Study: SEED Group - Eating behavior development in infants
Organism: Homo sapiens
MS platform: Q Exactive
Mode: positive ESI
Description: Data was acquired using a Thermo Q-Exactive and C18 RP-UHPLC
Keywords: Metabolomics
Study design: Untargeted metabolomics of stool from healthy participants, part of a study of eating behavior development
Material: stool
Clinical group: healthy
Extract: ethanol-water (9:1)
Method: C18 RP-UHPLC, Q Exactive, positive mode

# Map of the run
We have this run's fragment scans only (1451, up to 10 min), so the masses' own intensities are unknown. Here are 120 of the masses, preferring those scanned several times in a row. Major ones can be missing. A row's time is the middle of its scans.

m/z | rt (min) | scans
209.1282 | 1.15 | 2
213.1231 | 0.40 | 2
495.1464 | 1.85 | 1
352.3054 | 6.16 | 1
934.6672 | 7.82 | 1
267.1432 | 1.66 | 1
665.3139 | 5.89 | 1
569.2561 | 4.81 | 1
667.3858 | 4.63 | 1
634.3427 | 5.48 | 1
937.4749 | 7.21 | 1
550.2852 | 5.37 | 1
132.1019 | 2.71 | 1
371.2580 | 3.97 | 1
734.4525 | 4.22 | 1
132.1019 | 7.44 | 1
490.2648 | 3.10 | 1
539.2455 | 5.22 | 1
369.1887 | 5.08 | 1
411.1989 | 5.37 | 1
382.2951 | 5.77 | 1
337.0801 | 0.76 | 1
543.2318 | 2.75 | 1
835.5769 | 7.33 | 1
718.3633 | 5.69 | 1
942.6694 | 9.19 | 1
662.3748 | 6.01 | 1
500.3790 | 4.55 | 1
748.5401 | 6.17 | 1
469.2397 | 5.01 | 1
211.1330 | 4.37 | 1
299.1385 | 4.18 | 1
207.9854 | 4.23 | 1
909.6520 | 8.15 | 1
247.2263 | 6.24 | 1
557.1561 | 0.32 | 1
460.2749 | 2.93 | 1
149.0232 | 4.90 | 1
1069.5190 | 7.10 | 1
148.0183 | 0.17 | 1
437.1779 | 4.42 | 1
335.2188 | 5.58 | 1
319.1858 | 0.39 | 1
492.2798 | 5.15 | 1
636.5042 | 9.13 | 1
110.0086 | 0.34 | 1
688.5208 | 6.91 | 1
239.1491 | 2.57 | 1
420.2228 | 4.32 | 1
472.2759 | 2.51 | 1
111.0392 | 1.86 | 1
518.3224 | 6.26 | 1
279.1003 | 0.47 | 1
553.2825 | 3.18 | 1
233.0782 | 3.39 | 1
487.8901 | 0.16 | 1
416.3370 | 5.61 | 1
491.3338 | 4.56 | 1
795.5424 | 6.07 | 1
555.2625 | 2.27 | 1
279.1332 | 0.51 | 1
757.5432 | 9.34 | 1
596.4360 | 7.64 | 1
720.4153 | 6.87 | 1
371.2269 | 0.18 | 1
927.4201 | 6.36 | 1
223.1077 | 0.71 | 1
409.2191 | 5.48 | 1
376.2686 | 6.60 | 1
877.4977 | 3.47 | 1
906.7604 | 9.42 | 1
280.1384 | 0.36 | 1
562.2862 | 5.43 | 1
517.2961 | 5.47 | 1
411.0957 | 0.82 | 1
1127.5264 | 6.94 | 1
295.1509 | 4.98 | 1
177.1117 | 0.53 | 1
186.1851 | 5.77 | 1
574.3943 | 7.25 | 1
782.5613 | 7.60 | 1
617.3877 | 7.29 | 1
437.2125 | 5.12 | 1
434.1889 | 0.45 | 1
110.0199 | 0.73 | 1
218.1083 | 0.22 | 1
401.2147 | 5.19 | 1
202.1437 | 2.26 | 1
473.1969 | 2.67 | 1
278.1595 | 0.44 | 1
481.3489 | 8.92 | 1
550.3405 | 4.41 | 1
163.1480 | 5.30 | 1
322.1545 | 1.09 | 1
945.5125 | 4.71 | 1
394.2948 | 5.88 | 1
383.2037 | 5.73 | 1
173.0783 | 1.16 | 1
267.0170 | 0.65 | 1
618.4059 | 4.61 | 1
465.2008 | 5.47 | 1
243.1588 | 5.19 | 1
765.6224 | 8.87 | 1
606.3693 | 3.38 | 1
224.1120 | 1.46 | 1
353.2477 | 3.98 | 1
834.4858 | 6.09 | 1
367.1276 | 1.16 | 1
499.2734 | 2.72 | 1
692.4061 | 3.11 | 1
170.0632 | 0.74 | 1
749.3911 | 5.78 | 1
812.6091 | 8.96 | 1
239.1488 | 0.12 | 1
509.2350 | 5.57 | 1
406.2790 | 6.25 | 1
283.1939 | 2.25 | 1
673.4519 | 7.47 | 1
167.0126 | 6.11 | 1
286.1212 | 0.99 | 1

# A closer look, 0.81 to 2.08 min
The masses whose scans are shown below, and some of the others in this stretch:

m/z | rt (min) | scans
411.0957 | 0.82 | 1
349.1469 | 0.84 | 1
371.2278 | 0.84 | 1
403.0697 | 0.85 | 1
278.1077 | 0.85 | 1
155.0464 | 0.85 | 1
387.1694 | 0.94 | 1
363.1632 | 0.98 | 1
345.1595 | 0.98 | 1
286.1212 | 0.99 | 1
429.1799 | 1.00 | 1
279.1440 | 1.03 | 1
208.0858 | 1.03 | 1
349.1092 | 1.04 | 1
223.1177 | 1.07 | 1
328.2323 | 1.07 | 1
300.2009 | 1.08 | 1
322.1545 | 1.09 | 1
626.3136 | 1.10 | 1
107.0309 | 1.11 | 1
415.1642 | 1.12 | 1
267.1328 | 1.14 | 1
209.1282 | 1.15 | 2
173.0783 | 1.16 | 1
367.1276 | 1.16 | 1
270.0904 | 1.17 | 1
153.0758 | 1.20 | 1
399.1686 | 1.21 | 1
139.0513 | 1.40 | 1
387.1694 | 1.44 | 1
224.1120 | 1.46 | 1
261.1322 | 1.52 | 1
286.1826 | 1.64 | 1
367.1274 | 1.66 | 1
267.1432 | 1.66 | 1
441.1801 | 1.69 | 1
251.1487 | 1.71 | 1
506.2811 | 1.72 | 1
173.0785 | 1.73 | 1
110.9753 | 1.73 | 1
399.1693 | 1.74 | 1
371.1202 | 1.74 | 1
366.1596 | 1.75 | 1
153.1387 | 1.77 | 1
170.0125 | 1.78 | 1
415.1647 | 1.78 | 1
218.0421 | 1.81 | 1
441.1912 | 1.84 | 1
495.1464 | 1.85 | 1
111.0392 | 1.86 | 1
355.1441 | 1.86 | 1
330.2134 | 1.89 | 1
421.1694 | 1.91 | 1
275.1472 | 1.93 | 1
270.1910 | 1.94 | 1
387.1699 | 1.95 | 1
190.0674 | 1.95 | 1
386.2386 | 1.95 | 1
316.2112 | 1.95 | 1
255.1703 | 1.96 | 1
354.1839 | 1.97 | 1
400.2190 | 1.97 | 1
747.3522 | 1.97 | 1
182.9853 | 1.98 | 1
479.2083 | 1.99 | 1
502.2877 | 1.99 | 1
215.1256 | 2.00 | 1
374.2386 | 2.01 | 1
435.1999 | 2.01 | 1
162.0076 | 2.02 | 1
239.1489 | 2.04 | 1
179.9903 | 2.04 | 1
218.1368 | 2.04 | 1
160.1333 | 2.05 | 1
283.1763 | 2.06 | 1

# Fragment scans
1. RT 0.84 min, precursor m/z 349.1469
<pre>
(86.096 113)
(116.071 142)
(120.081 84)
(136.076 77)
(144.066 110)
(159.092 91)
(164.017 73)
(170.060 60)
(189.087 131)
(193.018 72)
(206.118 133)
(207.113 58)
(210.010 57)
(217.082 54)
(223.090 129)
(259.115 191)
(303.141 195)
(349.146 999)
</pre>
Precursor loses CH2O2 to 303.141. By mass alone: 159.092 C10H11N2+, 144.066 C6H10NO3+, 136.076 C8H10NO+, 120.081 C8H10N+, 116.071 C5H10NO2+, 86.096 C5H12N+. Often a marker: 159.092 (tryptophan immonium), 136.076 (tyrosine immonium), 120.081 (phenylalanine immonium); isomers are possible.

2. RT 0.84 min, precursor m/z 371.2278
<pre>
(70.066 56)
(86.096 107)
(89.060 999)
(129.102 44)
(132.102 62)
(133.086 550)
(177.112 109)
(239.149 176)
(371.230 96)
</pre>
By mass alone: 132.102 C6H14NO2+, 89.060 C4H9O2+, 86.096 C5H12N+, 70.066 C4H8N+. Often a marker: 89.060 (polyethylene glycol unit); isomers are possible.

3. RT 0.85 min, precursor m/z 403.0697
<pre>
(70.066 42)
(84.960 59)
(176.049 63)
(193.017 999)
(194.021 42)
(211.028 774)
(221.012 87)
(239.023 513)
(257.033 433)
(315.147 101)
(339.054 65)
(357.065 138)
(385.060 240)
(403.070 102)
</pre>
Precursor loses H2O to 385.060, CH2O2 to 357.065. Ranked ion formulas (unconfirmed): C19H16ClN2O6+, score 0.18; C17H15N4O6S+, score 0.15.

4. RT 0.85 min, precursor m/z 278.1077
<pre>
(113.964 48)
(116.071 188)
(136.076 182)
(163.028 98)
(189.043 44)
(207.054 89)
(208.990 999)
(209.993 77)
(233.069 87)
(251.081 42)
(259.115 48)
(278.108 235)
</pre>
By mass alone: 116.071 C5H10NO2+.

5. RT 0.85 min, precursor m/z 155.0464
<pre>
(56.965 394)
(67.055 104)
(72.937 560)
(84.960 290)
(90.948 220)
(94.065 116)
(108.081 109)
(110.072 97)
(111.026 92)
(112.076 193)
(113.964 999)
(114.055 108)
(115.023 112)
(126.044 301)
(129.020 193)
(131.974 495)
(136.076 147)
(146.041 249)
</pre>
By mass alone: 67.055 C5H7+.

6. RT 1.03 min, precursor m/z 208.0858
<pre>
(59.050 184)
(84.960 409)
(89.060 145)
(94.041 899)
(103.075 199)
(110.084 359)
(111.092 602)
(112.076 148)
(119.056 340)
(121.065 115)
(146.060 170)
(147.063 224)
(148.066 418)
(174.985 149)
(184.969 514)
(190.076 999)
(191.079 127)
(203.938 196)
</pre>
Precursor loses H2O to 190.076. By mass alone: 112.076 C6H10NO+, 111.092 C6H11N2+, 103.075 C5H11O2+, 89.060 C4H9O2+, 59.050 C3H7O+.

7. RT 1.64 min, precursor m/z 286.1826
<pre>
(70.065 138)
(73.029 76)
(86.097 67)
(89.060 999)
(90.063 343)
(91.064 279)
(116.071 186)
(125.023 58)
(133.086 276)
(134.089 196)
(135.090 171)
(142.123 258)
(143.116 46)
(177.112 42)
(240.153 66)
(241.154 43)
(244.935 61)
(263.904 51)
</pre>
By mass alone: 142.123 C8H16NO+, 116.071 C5H10NO2+, 89.060 C4H9O2+, 86.097 C5H12N+, 73.029 C3H5O2+, 70.065 C4H8N+. Often a marker: 89.060 (polyethylene glycol unit); isomers are possible.

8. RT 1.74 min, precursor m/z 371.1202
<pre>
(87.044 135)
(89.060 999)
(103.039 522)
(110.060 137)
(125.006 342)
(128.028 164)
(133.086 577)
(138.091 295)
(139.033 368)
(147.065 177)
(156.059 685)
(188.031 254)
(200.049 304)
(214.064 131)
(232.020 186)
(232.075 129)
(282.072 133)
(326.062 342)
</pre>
Tentative composition C17H20N2NaO6+. Another ion of the same compound would help confirm this. (p = 0.60).
Fragment ions: 326.062: C15H13NNaO6+ (loss of C2H7N); 232.075: C16H10NO+; 232.020: C9H7NNaO5+; 188.031: C8H7NNaO3+; 147.065: C6H11O4+; 138.091: C8H12NO+; 110.060: C6H8NO+; 103.039: C4H7O3+; 89.060: C4H9O2+; 87.044: C4H7O2+

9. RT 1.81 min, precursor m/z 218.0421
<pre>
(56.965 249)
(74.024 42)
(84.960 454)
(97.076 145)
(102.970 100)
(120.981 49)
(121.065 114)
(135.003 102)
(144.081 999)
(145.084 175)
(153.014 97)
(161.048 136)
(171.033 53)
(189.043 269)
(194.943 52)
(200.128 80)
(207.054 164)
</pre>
Tentative composition C9H9NNaO4+. Another ion of the same compound would help confirm this. Much of the strong signal is not assigned to this ion.

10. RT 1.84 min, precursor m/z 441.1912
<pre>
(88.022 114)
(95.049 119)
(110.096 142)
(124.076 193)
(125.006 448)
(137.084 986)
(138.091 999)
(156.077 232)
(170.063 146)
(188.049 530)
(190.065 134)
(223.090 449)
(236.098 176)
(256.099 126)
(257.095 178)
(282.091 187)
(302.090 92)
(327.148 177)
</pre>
By mass alone: 156.077 C6H10N3O2+, 138.091 C8H12NO+, 124.076 C7H10NO+, 110.096 C7H12N+, 95.049 C6H7O+. Ranked ion formulas (unconfirmed): C18H29N6O5S+, score 0.16.

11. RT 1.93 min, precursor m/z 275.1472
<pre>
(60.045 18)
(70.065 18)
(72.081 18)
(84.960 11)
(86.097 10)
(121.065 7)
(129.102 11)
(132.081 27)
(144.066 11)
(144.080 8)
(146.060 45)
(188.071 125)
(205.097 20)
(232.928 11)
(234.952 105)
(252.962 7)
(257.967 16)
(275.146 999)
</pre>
By mass alone: 132.081 C9H10N+, 129.102 C6H13N2O+, 121.065 C8H9O+, 86.097 C5H12N+, 72.081 C4H10N+, 70.065 C4H8N+, 60.045 C2H6NO+.

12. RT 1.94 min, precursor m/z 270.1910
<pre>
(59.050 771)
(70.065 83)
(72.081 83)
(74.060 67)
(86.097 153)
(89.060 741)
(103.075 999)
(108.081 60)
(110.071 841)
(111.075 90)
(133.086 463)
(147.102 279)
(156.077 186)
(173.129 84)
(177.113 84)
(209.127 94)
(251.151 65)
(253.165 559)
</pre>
Likely 2,5,8,11,14-Pentaoxahexadecan-16-ol, COCCOCCOCCOCCOCCO (C11H24O6, [M+NH4]+). (p = 0.88). Class: Organooxygen compounds.
Fragment ions: 253.165: C11H25O6+ (loss of NH3); 177.113: C8H17O4+; 147.102: C7H15O3+ from *CCOCCOCCOC; 103.075: C5H11O2+ from *CCOCCOC; 89.060: C4H9O2+; 59.050: C3H7O+
Possible structures for C11H24O6 [M+NH4]+ (probability): 88% 2,5,8,11,14-Pentaoxahexadecan-16-ol, COCCOCCOCCOCCOCCO; 12% other

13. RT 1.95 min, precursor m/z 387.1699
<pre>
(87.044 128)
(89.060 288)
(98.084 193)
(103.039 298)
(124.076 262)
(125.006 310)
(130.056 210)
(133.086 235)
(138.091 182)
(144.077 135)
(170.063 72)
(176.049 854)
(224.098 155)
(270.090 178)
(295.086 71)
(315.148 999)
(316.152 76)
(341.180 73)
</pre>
By mass alone: 144.077 C5H10N3O2+, 138.091 C8H12NO+, 124.076 C7H10NO+, 103.039 C4H7O3+, 89.060 C4H9O2+, 87.044 C4H7O2+. Often a marker: 89.060 (polyethylene glycol unit); isomers are possible.

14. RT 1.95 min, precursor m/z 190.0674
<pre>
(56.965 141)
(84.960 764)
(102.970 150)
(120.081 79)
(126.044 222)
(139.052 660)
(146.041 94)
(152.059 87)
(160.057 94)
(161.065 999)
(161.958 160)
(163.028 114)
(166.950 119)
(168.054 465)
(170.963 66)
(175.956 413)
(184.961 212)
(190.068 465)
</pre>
Unassigned.

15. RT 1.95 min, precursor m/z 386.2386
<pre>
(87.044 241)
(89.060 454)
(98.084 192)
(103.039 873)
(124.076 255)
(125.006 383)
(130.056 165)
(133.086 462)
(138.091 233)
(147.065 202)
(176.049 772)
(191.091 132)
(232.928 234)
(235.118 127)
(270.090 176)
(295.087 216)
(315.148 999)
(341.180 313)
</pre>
The ion is C16H36NO9+. A better scan would help confirm this.

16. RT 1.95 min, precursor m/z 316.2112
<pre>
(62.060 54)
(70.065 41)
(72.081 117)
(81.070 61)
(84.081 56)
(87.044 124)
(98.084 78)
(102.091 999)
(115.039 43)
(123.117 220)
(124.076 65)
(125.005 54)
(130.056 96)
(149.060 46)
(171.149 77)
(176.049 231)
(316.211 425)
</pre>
Tentative composition C16H30NO5+. (p = 0.73).
Fragment ions: 316.211: C16H30NO5+ precursor; 149.060: C9H9O2+; 124.076: C7H10NO+; 123.117: C9H15+; 115.039: C5H7O3+; 102.091: C5H12NO+; 87.044: C4H7O2+; 84.081: C5H10N+; 81.070: C6H9+; 72.081: C4H10N+; 70.065: C4H8N+; 62.060: C2H8NO+
Possible structures for C16H29NO5 [M+H]+ (probability): 22% COC(=O)CCC(=O)OCCN1C(C)(C)CC(O)CC1(C)C; 9% CC1(C)CC(OC(=O)CCCC(=O)O)CC(C)(C)N1CCO (in silico); 6% C=C(CC(=O)OC)OOCCN1C(C)(C)CC(O)CC1(C)C; 63% other

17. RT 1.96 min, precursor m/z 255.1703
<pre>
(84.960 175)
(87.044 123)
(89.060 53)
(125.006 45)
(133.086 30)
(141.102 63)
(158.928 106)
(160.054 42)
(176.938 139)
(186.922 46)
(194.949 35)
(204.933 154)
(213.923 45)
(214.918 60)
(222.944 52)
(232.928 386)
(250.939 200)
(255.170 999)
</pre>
Tentative composition C13H23N2O3+. A better scan would help confirm this. Much of the strong signal is not assigned to this ion.

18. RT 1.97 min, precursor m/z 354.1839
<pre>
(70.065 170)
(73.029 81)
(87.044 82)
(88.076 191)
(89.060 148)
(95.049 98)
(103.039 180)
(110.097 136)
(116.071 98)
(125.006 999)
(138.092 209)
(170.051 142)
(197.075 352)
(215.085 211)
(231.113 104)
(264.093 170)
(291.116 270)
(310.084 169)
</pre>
Tentative composition C17H28N3O3S+. (p = 0.76).
Fragment ions: 291.116: C15H19N2O2S+; 264.093: C13H16N2O2S+•; 231.113: C13H15N2O2+; 215.085: C9H15N2O2S+; 197.075: C9H13N2OS+; 170.051: C7H10N2OS+•; 138.092: C8H12NO+; 125.006: C6H5OS+; 116.071: C5H10NO2+; 110.097: C7H12N+; 103.039: C4H7O3+; 95.049: C6H7O+; 88.076: C4H10NO+; 87.044: C4H7O2+; 73.029: C3H5O2+; 70.065: C4H8N+

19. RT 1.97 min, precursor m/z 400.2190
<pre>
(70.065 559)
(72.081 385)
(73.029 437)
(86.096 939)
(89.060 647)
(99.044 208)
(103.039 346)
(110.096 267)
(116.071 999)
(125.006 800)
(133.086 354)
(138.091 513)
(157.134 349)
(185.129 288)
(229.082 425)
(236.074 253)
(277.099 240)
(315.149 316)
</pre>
Tentative composition C17H30N5O6+. A better scan would help confirm this. (p = 0.79).
Fragment ions: 229.082: C9H13N2O5+; 185.129: C9H17N2O2+; 157.134: C8H17N2O+; 138.091: C8H12NO+; 116.071: C5H10NO2+; 110.096: C7H12N+; 103.039: C4H7O3+; 99.044: C5H7O2+; 89.060: C4H9O2+; 86.096: C5H12N+; 73.029: C3H5O2+; 72.081: C4H10N+; 70.065: C4H8N+

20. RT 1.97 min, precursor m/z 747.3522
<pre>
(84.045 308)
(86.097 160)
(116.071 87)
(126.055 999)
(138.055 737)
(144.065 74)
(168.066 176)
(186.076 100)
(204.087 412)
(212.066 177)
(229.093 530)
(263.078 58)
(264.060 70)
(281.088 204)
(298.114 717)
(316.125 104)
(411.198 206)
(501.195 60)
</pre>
By mass alone: 168.066 C8H10NO3+, 144.065 C6H10NO3+, 138.055 C7H8NO2+, 126.055 C6H8NO2+, 116.071 C5H10NO2+, 86.097 C5H12N+, 84.045 C4H6NO+. Often a marker: 86.097 (leucine or isoleucine immonium), 84.045 (glutamate or glutamine fragment); isomers are possible.

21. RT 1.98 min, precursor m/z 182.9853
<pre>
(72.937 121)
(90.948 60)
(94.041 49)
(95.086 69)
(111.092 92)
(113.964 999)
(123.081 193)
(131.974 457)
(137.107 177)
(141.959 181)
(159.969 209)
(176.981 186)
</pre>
Likely inorganic or metal-containing ion. (p = 0.80)

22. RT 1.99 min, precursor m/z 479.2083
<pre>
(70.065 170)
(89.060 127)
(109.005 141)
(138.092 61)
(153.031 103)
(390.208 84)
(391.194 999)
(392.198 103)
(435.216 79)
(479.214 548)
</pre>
By mass alone: 138.092 C8H12NO+, 89.060 C4H9O2+, 70.065 C4H8N+. Often a marker: 70.065 (proline immonium); isomers are possible.

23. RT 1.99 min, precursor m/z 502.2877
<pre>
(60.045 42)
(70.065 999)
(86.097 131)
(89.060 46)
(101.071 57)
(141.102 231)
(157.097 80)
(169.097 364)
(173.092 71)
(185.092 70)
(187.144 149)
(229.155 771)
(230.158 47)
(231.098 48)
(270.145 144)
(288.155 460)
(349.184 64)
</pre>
C22H40N5O8+; most likely C22H39N5O8 as [M+H]+. No structure assigned. A better scan would help confirm this. (p = 0.78).
Fragment ions: 288.155: C12H22N3O5+; 270.145: C12H20N3O4+; 231.098: C9H15N2O5+; 229.155: C11H21N2O3+; 187.144: C9H19N2O2+; 185.092: C8H13N2O3+; 173.092: C7H13N2O3+; 169.097: C8H13N2O2+; 157.097: C7H13N2O2+; 141.102: C7H13N2O+; 101.071: C4H9N2O+; 89.060: C4H9O2+; 86.097: C5H12N+; 70.065: C4H8N+; 60.045: C2H6NO+
Possible structures for C22H39N5O8 [M+H]+ (probability): 11% CC(C)C(NC(=O)C(N)CO)C(=O)NC(C(=O)NC(C(=O)N1CCCC1C(=O)O)C(C)O)C(C)C; 89% other

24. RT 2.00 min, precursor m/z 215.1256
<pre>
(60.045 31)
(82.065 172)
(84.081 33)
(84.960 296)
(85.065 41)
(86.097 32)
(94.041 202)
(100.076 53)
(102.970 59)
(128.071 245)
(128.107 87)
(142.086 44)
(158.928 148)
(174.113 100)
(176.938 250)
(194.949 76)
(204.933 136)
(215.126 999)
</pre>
Likely inorganic or metal-containing ion. A better scan would help confirm this. (p = 0.78)

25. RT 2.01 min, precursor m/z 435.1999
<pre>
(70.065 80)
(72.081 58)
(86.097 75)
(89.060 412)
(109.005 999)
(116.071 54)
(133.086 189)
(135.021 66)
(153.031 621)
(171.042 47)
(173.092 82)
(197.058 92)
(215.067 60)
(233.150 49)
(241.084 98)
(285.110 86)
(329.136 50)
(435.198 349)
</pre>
By mass alone: 173.092 C7H13N2O3+, 116.071 C5H10NO2+, 89.060 C4H9O2+, 86.097 C5H12N+, 72.081 C4H10N+, 70.065 C4H8N+. Often a marker: 89.060 (polyethylene glycol unit); isomers are possible.

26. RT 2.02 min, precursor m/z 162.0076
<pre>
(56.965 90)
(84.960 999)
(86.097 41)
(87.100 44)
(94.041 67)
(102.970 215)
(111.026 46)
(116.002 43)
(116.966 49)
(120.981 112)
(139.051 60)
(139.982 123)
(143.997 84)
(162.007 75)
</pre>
Likely metal adduct ion. (p = 0.64)

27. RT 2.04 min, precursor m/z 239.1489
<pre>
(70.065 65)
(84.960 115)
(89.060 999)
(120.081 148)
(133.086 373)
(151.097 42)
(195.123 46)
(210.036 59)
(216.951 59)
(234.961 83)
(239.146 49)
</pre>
By mass alone: 120.081 C8H10N+, 89.060 C4H9O2+, 70.065 C4H8N+. Often a marker: 89.060 (polyethylene glycol unit); isomers are possible. Ranked ion formulas (unconfirmed): C10H23O6+, score 0.35. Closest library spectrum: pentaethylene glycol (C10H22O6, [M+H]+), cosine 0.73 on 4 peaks; too weak to name it.

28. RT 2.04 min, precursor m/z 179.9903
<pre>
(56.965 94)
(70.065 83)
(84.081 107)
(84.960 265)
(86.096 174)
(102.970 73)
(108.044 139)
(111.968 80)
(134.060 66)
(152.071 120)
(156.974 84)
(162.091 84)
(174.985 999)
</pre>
Unknown.

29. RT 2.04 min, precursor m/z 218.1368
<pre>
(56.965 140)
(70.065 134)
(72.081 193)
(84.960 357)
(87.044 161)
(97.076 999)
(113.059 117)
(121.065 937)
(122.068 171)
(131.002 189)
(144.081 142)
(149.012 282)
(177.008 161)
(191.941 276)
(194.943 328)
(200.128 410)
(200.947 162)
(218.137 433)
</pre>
Tentative composition C13H17N2O+. What was isolated is the M+1 isotope of that ion.

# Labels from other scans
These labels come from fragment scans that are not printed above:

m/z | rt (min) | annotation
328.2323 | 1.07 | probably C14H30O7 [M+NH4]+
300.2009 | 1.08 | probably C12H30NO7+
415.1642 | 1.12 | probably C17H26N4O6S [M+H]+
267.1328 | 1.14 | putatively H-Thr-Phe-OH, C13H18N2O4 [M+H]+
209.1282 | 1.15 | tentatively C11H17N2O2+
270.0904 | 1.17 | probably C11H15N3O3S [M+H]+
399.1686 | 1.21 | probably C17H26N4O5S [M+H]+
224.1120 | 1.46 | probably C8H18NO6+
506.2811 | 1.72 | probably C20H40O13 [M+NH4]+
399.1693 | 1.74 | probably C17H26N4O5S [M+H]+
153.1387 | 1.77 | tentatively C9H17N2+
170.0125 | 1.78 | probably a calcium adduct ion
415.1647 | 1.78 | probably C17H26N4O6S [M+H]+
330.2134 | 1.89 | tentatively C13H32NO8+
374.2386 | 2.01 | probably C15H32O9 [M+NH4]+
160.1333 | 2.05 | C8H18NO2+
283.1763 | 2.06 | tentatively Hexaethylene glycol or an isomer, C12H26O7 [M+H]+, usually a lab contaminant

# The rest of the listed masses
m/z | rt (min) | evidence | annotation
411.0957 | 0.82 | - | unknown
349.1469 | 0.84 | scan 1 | unknown
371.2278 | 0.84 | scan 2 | unknown
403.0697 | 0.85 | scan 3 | unknown
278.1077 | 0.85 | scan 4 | unknown
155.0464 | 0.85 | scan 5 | unknown
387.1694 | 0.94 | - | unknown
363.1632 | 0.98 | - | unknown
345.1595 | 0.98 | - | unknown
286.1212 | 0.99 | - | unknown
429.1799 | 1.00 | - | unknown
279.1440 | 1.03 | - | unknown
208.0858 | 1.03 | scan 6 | unknown
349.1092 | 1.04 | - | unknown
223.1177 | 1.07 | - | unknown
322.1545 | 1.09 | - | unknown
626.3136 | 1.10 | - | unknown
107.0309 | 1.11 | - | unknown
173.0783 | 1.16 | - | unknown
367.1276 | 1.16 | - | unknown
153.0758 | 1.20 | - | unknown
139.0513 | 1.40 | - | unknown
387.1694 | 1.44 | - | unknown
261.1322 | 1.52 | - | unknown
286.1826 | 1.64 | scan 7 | unknown
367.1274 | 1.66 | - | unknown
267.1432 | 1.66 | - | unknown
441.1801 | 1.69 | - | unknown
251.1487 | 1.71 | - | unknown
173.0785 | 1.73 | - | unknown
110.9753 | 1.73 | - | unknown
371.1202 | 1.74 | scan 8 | tentatively C17H20N2NaO6+
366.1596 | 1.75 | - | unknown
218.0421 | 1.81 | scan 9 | tentatively C9H9NNaO4+ (the spectrum may be mixed)
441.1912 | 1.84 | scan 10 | unknown
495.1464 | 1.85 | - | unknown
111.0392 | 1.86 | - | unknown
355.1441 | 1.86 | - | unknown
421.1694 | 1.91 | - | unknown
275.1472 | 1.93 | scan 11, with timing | probably [M+Na]+ of the molecule that gives 270.1910 (likely 2,5,8,11,14-Pentaoxahexadecan-16-ol), usually a lab contaminant
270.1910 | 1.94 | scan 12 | likely 2,5,8,11,14-Pentaoxahexadecan-16-ol, C11H24O6 [M+NH4]+, usually a lab contaminant
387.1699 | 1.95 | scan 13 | unknown
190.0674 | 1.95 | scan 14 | unknown
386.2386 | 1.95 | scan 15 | probably C16H36NO9+
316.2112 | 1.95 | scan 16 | tentatively C16H30NO5+
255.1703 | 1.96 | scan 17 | tentatively C13H23N2O3+ (the spectrum may be mixed)
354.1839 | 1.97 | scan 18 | tentatively C17H28N3O3S+
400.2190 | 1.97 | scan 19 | tentatively C17H30N5O6+
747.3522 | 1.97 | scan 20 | unknown
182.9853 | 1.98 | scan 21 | probably an inorganic or metal-containing ion
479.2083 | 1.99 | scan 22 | unknown
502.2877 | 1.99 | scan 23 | probably C22H39N5O8 [M+H]+
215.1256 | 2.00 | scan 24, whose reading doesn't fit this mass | unknown
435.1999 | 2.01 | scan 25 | unknown
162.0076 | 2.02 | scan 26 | probably a metal adduct ion
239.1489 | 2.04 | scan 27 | unknown
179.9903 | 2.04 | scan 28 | unknown
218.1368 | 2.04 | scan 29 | perhaps an isotope peak of C13H17N2O+

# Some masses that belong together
- At 1.94 min, 2 masses probably come from one molecule, likely 2,5,8,11,14-Pentaoxahexadecan-16-ol (C11H24O6), usually a lab contaminant: 270.1910 [M+NH4]+ and 275.1472 [M+Na]+.